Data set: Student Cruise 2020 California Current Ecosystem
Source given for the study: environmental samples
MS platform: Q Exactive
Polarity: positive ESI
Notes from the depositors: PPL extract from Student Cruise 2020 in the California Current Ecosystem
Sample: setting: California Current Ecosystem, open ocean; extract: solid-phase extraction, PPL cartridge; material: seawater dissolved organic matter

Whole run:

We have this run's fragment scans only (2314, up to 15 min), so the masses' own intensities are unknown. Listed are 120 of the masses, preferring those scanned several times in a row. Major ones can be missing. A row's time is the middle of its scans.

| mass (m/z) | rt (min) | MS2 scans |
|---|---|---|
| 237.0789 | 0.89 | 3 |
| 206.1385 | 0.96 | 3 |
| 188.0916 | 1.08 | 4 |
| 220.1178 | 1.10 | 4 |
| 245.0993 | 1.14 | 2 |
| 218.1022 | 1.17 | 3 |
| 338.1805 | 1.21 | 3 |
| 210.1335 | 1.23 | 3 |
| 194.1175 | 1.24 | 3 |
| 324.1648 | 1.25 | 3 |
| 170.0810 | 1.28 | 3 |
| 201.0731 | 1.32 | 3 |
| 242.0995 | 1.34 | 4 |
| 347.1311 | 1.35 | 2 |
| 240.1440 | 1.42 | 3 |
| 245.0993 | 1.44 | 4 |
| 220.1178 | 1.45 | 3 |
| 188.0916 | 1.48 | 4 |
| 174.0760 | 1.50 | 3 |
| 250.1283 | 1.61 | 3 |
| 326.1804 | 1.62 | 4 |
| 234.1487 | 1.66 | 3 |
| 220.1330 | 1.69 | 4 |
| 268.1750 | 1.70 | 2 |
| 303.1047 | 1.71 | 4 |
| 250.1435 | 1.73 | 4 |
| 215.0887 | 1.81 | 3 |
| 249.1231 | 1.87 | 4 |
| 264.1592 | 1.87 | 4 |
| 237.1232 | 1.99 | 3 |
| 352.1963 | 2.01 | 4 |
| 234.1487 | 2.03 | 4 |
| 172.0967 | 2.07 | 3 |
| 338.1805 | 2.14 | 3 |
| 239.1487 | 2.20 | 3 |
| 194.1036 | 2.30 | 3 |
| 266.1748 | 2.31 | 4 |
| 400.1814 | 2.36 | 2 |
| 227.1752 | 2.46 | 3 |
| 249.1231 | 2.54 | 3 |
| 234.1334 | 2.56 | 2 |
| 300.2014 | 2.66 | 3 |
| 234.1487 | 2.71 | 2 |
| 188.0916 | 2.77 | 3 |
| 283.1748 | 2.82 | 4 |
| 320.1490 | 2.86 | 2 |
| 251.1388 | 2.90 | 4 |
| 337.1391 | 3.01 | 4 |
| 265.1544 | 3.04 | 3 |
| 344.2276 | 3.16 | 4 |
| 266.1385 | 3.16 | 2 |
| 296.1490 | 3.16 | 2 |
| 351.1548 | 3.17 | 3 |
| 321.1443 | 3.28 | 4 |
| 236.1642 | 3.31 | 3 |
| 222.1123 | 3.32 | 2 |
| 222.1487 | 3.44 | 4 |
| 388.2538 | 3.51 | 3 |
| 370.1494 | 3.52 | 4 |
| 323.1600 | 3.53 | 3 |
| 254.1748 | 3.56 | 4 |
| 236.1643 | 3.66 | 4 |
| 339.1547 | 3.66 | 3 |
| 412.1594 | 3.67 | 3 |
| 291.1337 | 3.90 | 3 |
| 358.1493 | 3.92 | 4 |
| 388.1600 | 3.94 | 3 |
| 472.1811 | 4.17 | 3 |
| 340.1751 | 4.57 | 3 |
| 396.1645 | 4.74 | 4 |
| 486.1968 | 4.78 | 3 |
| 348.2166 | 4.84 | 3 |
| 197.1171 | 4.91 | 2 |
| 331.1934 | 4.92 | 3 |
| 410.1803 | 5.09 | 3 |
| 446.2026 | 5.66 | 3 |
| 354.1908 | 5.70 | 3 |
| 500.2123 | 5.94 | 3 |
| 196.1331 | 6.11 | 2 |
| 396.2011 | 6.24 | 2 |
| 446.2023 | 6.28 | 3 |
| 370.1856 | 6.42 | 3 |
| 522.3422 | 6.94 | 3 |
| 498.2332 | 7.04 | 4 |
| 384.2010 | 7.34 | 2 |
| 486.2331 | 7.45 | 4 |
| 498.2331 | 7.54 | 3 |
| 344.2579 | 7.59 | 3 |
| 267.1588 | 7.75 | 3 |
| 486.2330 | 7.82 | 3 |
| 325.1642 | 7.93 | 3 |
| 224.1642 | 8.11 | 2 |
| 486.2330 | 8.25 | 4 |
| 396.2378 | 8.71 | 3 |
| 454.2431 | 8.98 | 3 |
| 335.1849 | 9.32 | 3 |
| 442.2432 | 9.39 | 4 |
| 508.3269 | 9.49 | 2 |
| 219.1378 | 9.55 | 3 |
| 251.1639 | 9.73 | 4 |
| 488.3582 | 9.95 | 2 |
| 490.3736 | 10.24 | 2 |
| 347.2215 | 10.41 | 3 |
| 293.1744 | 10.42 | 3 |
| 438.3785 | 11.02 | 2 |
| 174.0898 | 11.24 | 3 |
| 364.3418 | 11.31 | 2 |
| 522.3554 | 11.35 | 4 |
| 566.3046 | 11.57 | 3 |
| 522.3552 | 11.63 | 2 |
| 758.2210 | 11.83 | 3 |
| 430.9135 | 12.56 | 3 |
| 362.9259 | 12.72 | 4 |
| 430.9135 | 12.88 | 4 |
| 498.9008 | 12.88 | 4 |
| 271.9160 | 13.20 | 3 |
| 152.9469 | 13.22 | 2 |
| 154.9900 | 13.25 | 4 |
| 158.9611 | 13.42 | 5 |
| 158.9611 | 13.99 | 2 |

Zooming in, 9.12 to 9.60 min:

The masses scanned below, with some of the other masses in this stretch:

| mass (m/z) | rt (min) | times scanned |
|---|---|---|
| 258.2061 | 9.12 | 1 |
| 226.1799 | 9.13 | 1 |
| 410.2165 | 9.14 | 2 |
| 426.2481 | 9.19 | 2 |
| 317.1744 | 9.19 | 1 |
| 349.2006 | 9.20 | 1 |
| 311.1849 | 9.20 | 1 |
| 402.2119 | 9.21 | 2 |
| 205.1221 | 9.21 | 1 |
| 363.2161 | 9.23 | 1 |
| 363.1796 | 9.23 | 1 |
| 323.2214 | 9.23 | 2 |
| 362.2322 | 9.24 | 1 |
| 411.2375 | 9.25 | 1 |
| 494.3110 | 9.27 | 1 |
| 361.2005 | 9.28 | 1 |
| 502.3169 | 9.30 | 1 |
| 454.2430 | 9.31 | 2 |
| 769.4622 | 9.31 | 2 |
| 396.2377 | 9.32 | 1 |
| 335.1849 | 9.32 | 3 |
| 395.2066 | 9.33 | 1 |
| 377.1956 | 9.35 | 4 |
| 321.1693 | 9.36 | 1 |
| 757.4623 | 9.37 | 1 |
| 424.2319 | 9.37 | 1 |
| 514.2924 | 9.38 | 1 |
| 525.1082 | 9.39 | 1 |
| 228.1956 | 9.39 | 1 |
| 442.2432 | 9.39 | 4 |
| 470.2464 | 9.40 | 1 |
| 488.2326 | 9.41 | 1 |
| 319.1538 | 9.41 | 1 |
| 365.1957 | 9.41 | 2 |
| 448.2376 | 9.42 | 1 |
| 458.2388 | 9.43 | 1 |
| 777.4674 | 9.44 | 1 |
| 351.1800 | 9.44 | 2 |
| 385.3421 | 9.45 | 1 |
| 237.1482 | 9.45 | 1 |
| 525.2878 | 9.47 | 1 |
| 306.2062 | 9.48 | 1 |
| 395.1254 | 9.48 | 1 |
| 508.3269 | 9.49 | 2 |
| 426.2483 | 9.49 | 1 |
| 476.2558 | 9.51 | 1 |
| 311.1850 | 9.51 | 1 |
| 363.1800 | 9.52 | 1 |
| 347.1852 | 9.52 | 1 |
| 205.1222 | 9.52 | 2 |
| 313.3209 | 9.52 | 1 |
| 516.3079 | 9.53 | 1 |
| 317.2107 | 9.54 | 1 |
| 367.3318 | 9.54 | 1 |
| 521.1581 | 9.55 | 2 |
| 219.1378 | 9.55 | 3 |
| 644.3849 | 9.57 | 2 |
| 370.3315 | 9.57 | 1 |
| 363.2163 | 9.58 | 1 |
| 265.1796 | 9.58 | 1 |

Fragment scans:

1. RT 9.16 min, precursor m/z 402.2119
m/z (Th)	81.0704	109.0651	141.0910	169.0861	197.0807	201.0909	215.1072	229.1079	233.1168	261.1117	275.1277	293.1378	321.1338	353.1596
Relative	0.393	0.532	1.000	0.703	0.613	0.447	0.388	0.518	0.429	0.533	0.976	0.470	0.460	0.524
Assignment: Ion C19H32NO8+, likely [M+NH4]+ of C19H28O8; structure open.
Annotated peaks:
  353.1596 = C18H25O7+
  321.1338 = C17H21O6+
  275.1277 = C16H19O4+
  229.1079 = C11H17O5+
  215.1072 = C14H15O2+
  201.0909 = C13H13O2+
  197.0807 = C10H13O4+
  169.0861 = C9H13O3+
  141.0910 = C8H13O2+
  109.0651 = C7H9O+
  81.0704 = C6H9+

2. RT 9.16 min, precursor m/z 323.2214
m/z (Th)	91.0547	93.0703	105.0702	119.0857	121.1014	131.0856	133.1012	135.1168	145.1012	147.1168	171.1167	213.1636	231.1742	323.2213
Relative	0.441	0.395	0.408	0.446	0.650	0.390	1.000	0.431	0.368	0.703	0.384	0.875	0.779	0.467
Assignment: Ion formula C19H31O4+; adduct and structure open.
Annotated peaks:
  323.2213 = precursor
  231.1742 = C16H23O+
  213.1636 = C16H21+
  171.1167 = C13H15+
  147.1168 = C11H15+
  145.1012 = C11H13+
  135.1168 = C10H15+
  133.1012 = C10H13+
  131.0856 = C10H11+
  121.1014 = C9H13+
  119.0857 = C9H11+
  105.0702 = C8H9+
  93.0703 = C7H9+
  91.0547 = C7H7+

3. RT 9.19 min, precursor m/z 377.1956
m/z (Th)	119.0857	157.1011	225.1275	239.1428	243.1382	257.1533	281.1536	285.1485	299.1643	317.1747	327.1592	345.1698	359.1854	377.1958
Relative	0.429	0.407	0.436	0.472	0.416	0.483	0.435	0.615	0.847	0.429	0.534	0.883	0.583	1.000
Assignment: Ion formula C21H29O6+; adduct and structure open.
Annotated peaks:
  377.1958 = precursor
  359.1854 = C21H27O5+
  345.1698 = C20H25O5+
  327.1592 = C20H23O4+
  317.1747 = C19H25O4+
  299.1643 = C19H23O3+
  285.1485 = C18H21O3+
  281.1536 = C19H21O2+
  257.1533 = C17H21O2+
  243.1382 = C16H19O2+
  239.1428 = C17H19O+
  225.1275 = C16H17O+
  157.1011 = C12H13+
  119.0857 = C9H11+

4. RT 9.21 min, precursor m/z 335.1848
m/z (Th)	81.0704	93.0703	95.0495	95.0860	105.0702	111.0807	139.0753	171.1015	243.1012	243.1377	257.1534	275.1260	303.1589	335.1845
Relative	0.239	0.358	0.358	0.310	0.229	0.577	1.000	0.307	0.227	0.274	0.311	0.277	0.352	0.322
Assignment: Ion formula C19H27O5+; adduct and structure open.
Annotated peaks:
  335.1845 = precursor
  303.1589 = C18H23O4+
  257.1534 = C17H21O2+
  243.1377 = C16H19O2+
  171.1015 = C9H15O3+
  139.0753 = C8H11O2+
  111.0807 = C7H11O+
  105.0702 = C8H9+
  95.0860 = C7H11+
  95.0495 = C6H7O+
  93.0703 = C7H9+
  81.0704 = C6H9+

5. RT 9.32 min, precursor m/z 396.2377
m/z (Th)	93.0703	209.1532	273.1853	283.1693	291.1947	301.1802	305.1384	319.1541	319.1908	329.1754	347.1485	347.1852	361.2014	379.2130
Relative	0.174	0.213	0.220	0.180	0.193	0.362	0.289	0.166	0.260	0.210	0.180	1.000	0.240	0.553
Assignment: Ion formula C21H34NO6+; adduct and structure open.
Annotated peaks:
  379.2130 = C21H31O6+
  361.2014 = C21H29O5+
  347.1852 = C20H27O5+
  329.1754 = C20H25O4+
  319.1908 = C19H27O4+
  319.1541 = C18H23O5+
  301.1802 = C19H25O3+
  283.1693 = C19H23O2+
  273.1853 = C18H25O2+
  209.1532 = C13H21O2+
  93.0703 = C7H9+

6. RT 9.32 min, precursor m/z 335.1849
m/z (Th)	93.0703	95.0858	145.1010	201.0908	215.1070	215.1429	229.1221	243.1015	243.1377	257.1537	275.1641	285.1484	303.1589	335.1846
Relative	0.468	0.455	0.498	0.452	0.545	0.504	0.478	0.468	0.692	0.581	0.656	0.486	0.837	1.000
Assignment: Ion formula C19H27O5+; adduct and structure open.
Annotated peaks:
  335.1846 = precursor
  303.1589 = C18H23O4+
  285.1484 = C18H21O3+
  275.1641 = C17H23O3+
  257.1537 = C17H21O2+
  243.1377 = C16H19O2+
  229.1221 = C15H17O2+
  215.1429 = C15H19O+
  215.1070 = C14H15O2+
  201.0908 = C13H13O2+
  145.1010 = C11H13+
  95.0858 = C7H11+
  93.0703 = C7H9+

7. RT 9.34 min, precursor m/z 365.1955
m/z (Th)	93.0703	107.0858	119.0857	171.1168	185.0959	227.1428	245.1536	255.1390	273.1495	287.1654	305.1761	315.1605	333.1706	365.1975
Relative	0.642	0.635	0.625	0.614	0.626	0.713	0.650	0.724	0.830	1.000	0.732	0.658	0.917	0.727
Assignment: Ion C20H29O6+, likely [M+H]+ of C20H28O6; structure open.
Annotated peaks:
  365.1975 = precursor
  333.1706 = C19H25O5+
  315.1605 = C19H23O4+
  305.1761 = C18H25O4+
  287.1654 = C18H23O3+
  273.1495 = C17H21O3+
  255.1390 = C17H19O2+
  245.1536 = C16H21O2+
  227.1428 = C16H19O+
  185.0959 = C13H13O+
  171.1168 = C13H15+
  119.0857 = C9H11+
  107.0858 = C8H11+
  93.0703 = C7H9+

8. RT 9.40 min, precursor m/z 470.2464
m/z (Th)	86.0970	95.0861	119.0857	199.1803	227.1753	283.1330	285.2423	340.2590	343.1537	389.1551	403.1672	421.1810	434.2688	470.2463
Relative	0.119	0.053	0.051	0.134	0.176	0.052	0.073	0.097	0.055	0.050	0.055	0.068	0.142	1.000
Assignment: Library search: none. No confident formula. By mass alone: 119.0857 C9H11+, 95.0861 C7H11+, 86.0970 C5H12N+.

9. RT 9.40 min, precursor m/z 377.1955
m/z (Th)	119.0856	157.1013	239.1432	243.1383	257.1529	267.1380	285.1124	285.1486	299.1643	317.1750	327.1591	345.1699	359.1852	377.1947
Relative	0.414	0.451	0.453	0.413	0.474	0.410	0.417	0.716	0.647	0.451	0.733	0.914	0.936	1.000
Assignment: Ion formula C21H29O6+; adduct and structure open.
Annotated peaks:
  377.1947 = precursor
  359.1852 = C21H27O5+
  345.1699 = C20H25O5+
  327.1591 = C20H23O4+
  317.1750 = C19H25O4+
  299.1643 = C19H23O3+
  285.1486 = C18H21O3+
  267.1380 = C18H19O2+
  243.1383 = C16H19O2+
  239.1432 = C17H19O+
  157.1013 = C12H13+
  119.0856 = C9H11+

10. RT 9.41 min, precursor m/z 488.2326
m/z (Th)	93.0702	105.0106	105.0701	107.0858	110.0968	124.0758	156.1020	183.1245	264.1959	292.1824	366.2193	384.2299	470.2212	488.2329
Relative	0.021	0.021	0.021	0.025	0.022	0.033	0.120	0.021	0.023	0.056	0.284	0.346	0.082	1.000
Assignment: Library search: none. No confident formula. By mass alone: 156.1020 C8H14NO2+, 124.0758 C7H10NO+, 110.0968 C7H12N+, 107.0858 C8H11+, 105.0701 C8H9+, 93.0702 C7H9+.

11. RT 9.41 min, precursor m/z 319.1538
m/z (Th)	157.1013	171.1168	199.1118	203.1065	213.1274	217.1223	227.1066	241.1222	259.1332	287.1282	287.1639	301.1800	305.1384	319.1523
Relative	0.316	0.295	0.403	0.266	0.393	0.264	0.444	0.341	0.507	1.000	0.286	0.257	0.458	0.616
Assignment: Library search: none. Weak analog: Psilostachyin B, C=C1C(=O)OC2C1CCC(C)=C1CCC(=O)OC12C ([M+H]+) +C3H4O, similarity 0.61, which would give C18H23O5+. Ranked ion formulas (unconfirmed): C18H23O5+ 0.83. The first would be C18H22O5 as [M+H]+. Assuming C18H23O5+: assigned ions: 305.1384 C17H21O5+, 287.1282 C17H19O4+, 259.1332 C16H19O3+, 241.1222 C16H17O2+, 227.1066 C15H15O2+, 217.1223 C14H17O2+, 213.1274 C15H17O+, 203.1065 C13H15O2+, 199.1118 C14H15O+, 171.1168 C13H15+, 157.1013 C12H13+. Losses from the precursor: CH4O to 287.1282, C2H4O2 to 259.1332, C6H10O5 to 157.1013.

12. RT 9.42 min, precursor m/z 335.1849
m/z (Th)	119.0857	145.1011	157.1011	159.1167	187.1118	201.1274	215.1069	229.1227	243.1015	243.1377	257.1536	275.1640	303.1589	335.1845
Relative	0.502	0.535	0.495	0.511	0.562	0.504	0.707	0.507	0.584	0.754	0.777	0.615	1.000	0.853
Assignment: Ion formula C19H27O5+; adduct and structure open.
Annotated peaks:
  335.1845 = precursor
  303.1589 = C18H23O4+
  275.1640 = C17H23O3+
  257.1536 = C17H21O2+
  243.1377 = C16H19O2+
  229.1227 = C15H17O2+
  215.1069 = C14H15O2+
  201.1274 = C14H17O+
  187.1118 = C13H15O+
  159.1167 = C12H15+
  157.1011 = C12H13+
  145.1011 = C11H13+
  119.0857 = C9H11+

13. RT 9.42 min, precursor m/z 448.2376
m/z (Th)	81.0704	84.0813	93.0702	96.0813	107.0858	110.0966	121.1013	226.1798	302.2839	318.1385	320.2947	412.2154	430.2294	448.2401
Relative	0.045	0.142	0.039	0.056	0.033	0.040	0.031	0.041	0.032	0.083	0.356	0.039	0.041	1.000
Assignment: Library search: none. No confident formula. Losses from the precursor: H2O to 430.2294. By mass alone: 121.1013 C9H13+, 110.0966 C7H12N+, 107.0858 C8H11+, 96.0813 C6H10N+, 93.0702 C7H9+, 84.0813 C5H10N+, 81.0704 C6H9+.

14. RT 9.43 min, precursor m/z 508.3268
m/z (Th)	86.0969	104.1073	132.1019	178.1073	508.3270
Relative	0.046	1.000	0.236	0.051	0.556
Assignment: [M+H]+ of C28H45NO7; probably CCC=CCC=CCC=CCC=CCC=CCC(=O)OCC(O)COC(OCC[N+](C)(C)C)C(=O)[O-] or a near isomer.
Annotated peaks:
  508.3270 = precursor
  178.1073 = C7H16NO4+
  132.1019 = C6H14NO2+
  104.1073 = C5H14NO+
  86.0969 = C5H12N+

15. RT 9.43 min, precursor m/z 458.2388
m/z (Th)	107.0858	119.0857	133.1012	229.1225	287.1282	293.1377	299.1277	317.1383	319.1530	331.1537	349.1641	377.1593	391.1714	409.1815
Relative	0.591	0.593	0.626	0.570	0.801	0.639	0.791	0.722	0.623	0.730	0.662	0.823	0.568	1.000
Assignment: Ion C22H36NO9+, likely [M+NH4]+ of C22H32O9; structure open.
Annotated peaks:
  377.1593 = C20H25O7+
  229.1225 = C15H17O2+
  133.1012 = C10H13+
  119.0857 = C9H11+
  107.0858 = C8H11+

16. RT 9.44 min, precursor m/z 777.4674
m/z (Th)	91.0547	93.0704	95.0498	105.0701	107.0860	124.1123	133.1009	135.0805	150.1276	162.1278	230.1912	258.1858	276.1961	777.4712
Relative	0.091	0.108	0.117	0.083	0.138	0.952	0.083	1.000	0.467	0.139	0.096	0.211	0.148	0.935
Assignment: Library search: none. No confident formula. By mass alone: 162.1278 C11H16N+, 150.1276 C10H16N+, 135.0805 C9H11O+, 124.1123 C8H14N+, 107.0860 C8H11+, 105.0701 C8H9+, 95.0498 C6H7O+, 93.0704 C7H9+, 91.0547 C7H7+.

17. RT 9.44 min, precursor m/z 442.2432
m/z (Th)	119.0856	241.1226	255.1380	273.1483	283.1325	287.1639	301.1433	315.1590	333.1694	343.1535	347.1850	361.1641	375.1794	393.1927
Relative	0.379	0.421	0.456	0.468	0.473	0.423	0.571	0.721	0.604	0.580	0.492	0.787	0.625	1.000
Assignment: Ion C22H36NO8+, likely [M+NH4]+ of C22H32O8; structure open.
Annotated peaks:
  393.1927 = C21H29O7+
  333.1694 = C19H25O5+
  315.1590 = C19H23O4+
  241.1226 = C16H17O2+
  119.0856 = C9H11+

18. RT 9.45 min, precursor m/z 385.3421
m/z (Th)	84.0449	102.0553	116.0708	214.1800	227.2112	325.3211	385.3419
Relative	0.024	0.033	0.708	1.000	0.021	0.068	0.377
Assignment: Ion C22H45N2O3+, likely [M+H]+ of C22H44N2O3; structure open.
Annotated peaks:
  385.3419 = precursor
  325.3211 = C20H41N2O+
  214.1800 = C12H24NO2+
  116.0708 = C5H10NO2+

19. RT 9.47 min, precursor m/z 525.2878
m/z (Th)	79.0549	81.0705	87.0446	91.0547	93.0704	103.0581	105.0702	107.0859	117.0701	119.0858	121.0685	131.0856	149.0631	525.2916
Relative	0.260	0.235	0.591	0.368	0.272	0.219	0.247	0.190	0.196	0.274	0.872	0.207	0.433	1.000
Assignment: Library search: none. Ranked ion formulas (unconfirmed): C28H45O7S+ 0.84. The first would be C28H44O7S as [M+H]+. Assuming C28H45O7S+: assigned ions: 149.0631 C6H13O2S+, 131.0856 C10H11+, 121.0685 C5H13OS+, 119.0858 C9H11+, 117.0701 C9H9+, 107.0859 C8H11+, 105.0702 C8H9+, 103.0581 C5H11S+, 93.0704 C7H9+, 91.0547 C7H7+, 87.0446 C4H7O2+, 81.0705 C6H9+, 79.0549 C6H7+.

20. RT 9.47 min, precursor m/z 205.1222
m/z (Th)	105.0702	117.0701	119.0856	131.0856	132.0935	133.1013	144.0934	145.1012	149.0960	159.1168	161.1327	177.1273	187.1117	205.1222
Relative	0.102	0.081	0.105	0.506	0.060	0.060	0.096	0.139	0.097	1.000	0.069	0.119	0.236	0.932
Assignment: Ion formula C13H17O2+; adduct and structure open.
Annotated peaks:
  205.1222 = precursor
  187.1117 = C13H15O+
  177.1273 = C12H17O+
  161.1327 = C12H17+
  159.1168 = C12H15+
  149.0960 = C10H13O+
  145.1012 = C11H13+
  133.1013 = C10H13+
  131.0856 = C10H11+
  119.0856 = C9H11+
  117.0701 = C9H9+
  105.0702 = C8H9+

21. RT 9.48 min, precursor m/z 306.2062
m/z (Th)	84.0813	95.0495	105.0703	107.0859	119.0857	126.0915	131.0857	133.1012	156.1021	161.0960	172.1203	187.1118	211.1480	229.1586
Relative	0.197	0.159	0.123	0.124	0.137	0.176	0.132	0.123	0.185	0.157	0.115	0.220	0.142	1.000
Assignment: Ion formula C18H28NO3+; adduct and structure open.
Annotated peaks:
  229.1586 = C16H21O+
  211.1480 = C16H19+
  187.1118 = C13H15O+
  161.0960 = C11H13O+
  156.1021 = C8H14NO2+
  133.1012 = C10H13+
  131.0857 = C10H11+
  126.0915 = C7H12NO+
  119.0857 = C9H11+
  107.0859 = C8H11+
  105.0703 = C8H9+
  95.0495 = C6H7O+
  84.0813 = C5H10N+

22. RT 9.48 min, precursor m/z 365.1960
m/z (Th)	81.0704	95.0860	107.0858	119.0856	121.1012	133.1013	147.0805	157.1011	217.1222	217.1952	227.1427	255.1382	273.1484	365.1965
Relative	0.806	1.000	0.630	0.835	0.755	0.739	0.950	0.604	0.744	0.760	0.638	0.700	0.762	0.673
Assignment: Ion C20H29O6+, likely [M+H]+ of C20H28O6; structure open.
Annotated peaks:
  365.1965 = precursor
  273.1484 = C17H21O3+
  255.1382 = C17H19O2+
  227.1427 = C16H19O+
  217.1952 = C16H25+
  217.1222 = C14H17O2+
  157.1011 = C12H13+
  147.0805 = C10H11O+
  133.1013 = C10H13+
  121.1012 = C9H13+
  119.0856 = C9H11+
  107.0858 = C8H11+
  95.0860 = C7H11+
  81.0704 = C6H9+

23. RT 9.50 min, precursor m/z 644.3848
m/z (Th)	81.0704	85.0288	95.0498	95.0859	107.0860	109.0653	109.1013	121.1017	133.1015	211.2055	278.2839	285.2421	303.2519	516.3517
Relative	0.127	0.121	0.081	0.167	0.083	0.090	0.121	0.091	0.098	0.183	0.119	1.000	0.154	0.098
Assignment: Best ion formula, uncertain: C29H58NO14+.
Annotated peaks:
  285.2421 = C17H33O3+
  278.2839 = C19H36N+
  211.2055 = C14H27O+
  133.1015 = C10H13+
  121.1017 = C9H13+
  109.1013 = C8H13+
  109.0653 = C7H9O+
  107.0860 = C8H11+
  95.0859 = C7H11+
  95.0498 = C6H7O+
  85.0288 = C4H5O2+
  81.0704 = C6H9+

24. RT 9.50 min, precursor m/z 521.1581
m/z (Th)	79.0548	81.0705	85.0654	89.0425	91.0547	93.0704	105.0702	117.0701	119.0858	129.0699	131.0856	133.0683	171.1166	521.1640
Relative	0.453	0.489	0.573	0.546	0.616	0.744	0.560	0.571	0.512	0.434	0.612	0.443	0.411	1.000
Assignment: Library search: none. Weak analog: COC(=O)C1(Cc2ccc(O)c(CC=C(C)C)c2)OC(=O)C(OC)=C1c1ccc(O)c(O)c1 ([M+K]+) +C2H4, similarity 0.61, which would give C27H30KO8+. Ranked ion formulas (unconfirmed): C24H29N2O9S+ 0.39. By mass alone: 131.0856 C10H11+, 129.0699 C10H9+, 119.0858 C9H11+, 117.0701 C9H9+, 105.0702 C8H9+, 93.0704 C7H9+, 91.0547 C7H7+, 85.0654 C5H9O+, 81.0705 C6H9+, 79.0548 C6H7+.

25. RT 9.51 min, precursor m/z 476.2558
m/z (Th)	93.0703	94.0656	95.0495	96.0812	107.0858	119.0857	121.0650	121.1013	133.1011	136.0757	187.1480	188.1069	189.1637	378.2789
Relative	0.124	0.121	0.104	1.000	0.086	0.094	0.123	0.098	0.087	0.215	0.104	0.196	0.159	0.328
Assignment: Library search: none. Ranked ion formulas (unconfirmed): C26H39NO5P+ 0.35. By mass alone: 136.0757 C8H10NO+, 133.1011 C10H13+, 121.1013 C9H13+, 121.0650 C8H9O+, 119.0857 C9H11+, 107.0858 C8H11+, 96.0812 C6H10N+, 95.0495 C6H7O+, 94.0656 C6H8N+, 93.0703 C7H9+.

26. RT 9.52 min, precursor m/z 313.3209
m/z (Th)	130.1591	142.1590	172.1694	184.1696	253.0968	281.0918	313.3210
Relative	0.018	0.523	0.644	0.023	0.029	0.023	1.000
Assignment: Ion C19H41N2O+, likely [M+H]+ of C19H40N2O; structure open. Class: Carboxylic acids and derivatives.
Candidates for C19H40N2O [M+H]+, with the chance of each:
  CCCCCCCCNCCC(=O)NCCCCCCCC (in silico) (10%)
  other (90%)
Annotated peaks:
  313.3210 = precursor
  172.1694 = C10H22NO+
  142.1590 = C9H20N+

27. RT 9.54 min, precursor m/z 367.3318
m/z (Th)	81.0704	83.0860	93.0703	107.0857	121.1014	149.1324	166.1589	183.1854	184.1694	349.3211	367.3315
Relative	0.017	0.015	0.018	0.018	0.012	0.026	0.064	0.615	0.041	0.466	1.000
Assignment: Likely 1,13-diazacyclotetracosane-2,14-dione, O=C1CCCCCCCCCCNC(=O)CCCCCCCCCCN1 (C22H42N2O2, [M+H]+).
Candidates for C22H42N2O2 [M+H]+, with the chance of each:
  1,13-diazacyclotetracosane-2,14-dione, O=C1CCCCCCCCCCNC(=O)CCCCCCCCCCN1 (77%)
  other (23%)
Annotated peaks:
  367.3315 = precursor
  184.1694 = C11H22NO+
  183.1854 = C11H23N2+
  166.1589 = C11H20N+
  149.1324 = C11H17+

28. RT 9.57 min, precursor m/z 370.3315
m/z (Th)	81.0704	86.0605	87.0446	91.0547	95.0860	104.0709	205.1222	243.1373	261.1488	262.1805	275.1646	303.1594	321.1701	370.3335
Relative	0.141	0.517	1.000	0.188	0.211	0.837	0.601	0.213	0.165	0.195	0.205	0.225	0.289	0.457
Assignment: Ion C22H44NO3+, likely [M+H]+ of C22H43NO3; structure open.
Annotated peaks:
  370.3335 = precursor
  104.0709 = C4H10NO2+
  95.0860 = C7H11+
  91.0547 = C7H7+
  87.0446 = C4H7O2+
  86.0605 = C4H8NO+
  81.0704 = C6H9+

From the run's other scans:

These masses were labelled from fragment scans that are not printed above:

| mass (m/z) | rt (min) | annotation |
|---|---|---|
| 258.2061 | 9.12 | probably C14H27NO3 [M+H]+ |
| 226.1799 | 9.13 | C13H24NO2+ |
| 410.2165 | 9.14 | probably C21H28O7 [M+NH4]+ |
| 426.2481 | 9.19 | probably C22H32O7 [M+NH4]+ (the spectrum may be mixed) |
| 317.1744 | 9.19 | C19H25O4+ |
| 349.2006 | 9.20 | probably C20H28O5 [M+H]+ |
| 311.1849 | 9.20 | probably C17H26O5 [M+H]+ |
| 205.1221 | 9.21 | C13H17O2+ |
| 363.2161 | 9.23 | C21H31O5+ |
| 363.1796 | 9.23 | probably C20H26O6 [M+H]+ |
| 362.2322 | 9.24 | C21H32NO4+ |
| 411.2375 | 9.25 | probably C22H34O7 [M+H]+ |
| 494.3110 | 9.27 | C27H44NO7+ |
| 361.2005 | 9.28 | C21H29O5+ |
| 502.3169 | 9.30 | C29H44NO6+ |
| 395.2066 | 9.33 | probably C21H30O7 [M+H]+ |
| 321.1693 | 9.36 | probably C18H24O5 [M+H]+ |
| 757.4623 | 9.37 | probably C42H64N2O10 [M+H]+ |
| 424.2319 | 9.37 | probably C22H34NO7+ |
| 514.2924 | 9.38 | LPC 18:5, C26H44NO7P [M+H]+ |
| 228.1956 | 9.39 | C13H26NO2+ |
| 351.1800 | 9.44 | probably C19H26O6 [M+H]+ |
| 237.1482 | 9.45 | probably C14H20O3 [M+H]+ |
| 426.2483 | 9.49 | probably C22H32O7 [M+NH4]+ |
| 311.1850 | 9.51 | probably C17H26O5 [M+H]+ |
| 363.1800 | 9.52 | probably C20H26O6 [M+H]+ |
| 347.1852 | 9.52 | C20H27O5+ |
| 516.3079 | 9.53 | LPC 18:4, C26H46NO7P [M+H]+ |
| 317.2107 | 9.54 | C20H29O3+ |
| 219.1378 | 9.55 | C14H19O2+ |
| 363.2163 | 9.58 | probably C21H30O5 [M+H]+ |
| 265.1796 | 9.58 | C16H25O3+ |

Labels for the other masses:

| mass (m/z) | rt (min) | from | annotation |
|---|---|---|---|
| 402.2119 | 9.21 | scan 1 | probably C19H28O8 [M+NH4]+ |
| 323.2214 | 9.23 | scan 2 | C19H31O4+ |
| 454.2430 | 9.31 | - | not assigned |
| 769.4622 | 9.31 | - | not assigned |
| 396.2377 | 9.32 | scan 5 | C21H34NO6+ |
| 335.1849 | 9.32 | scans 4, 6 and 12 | C19H27O5+ |
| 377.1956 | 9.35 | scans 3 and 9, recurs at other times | C21H29O6+ (perhaps background, or a peak's tail) |
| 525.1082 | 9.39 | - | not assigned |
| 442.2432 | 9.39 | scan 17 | probably C22H32O8 [M+NH4]+ |
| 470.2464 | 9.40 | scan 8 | not assigned |
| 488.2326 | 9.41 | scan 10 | not assigned |
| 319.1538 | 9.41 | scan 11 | not assigned |
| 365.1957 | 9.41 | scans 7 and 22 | probably C20H28O6 [M+H]+ |
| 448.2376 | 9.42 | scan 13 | not assigned |
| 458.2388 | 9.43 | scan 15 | probably C22H32O9 [M+NH4]+ |
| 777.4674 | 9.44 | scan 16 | not assigned |
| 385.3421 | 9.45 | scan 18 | probably C22H44N2O3 [M+H]+ |
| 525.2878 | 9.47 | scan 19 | not assigned |
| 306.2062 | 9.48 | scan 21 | C18H28NO3+ |
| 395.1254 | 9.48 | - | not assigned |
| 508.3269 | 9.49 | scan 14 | likely CCC=CCC=CCC=CCC=CCC=CCC(=O)OCC(O)COC(OCC[N+](C)(C)C)C(=O)[O-] or an isomer, C28H45NO7 [M+H]+ |
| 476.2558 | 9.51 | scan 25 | not assigned |
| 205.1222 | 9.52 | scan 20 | C13H17O2+ |
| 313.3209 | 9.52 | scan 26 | probably C19H40N2O [M+H]+ |
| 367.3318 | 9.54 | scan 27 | likely 1,13-diazacyclotetracosane-2,14-dione, C22H42N2O2 [M+H]+, usually a lab contaminant |
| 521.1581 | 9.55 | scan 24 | not assigned |
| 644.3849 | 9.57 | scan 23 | tentatively C29H58NO14+ |
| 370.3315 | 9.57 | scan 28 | probably C22H43NO3 [M+H]+ |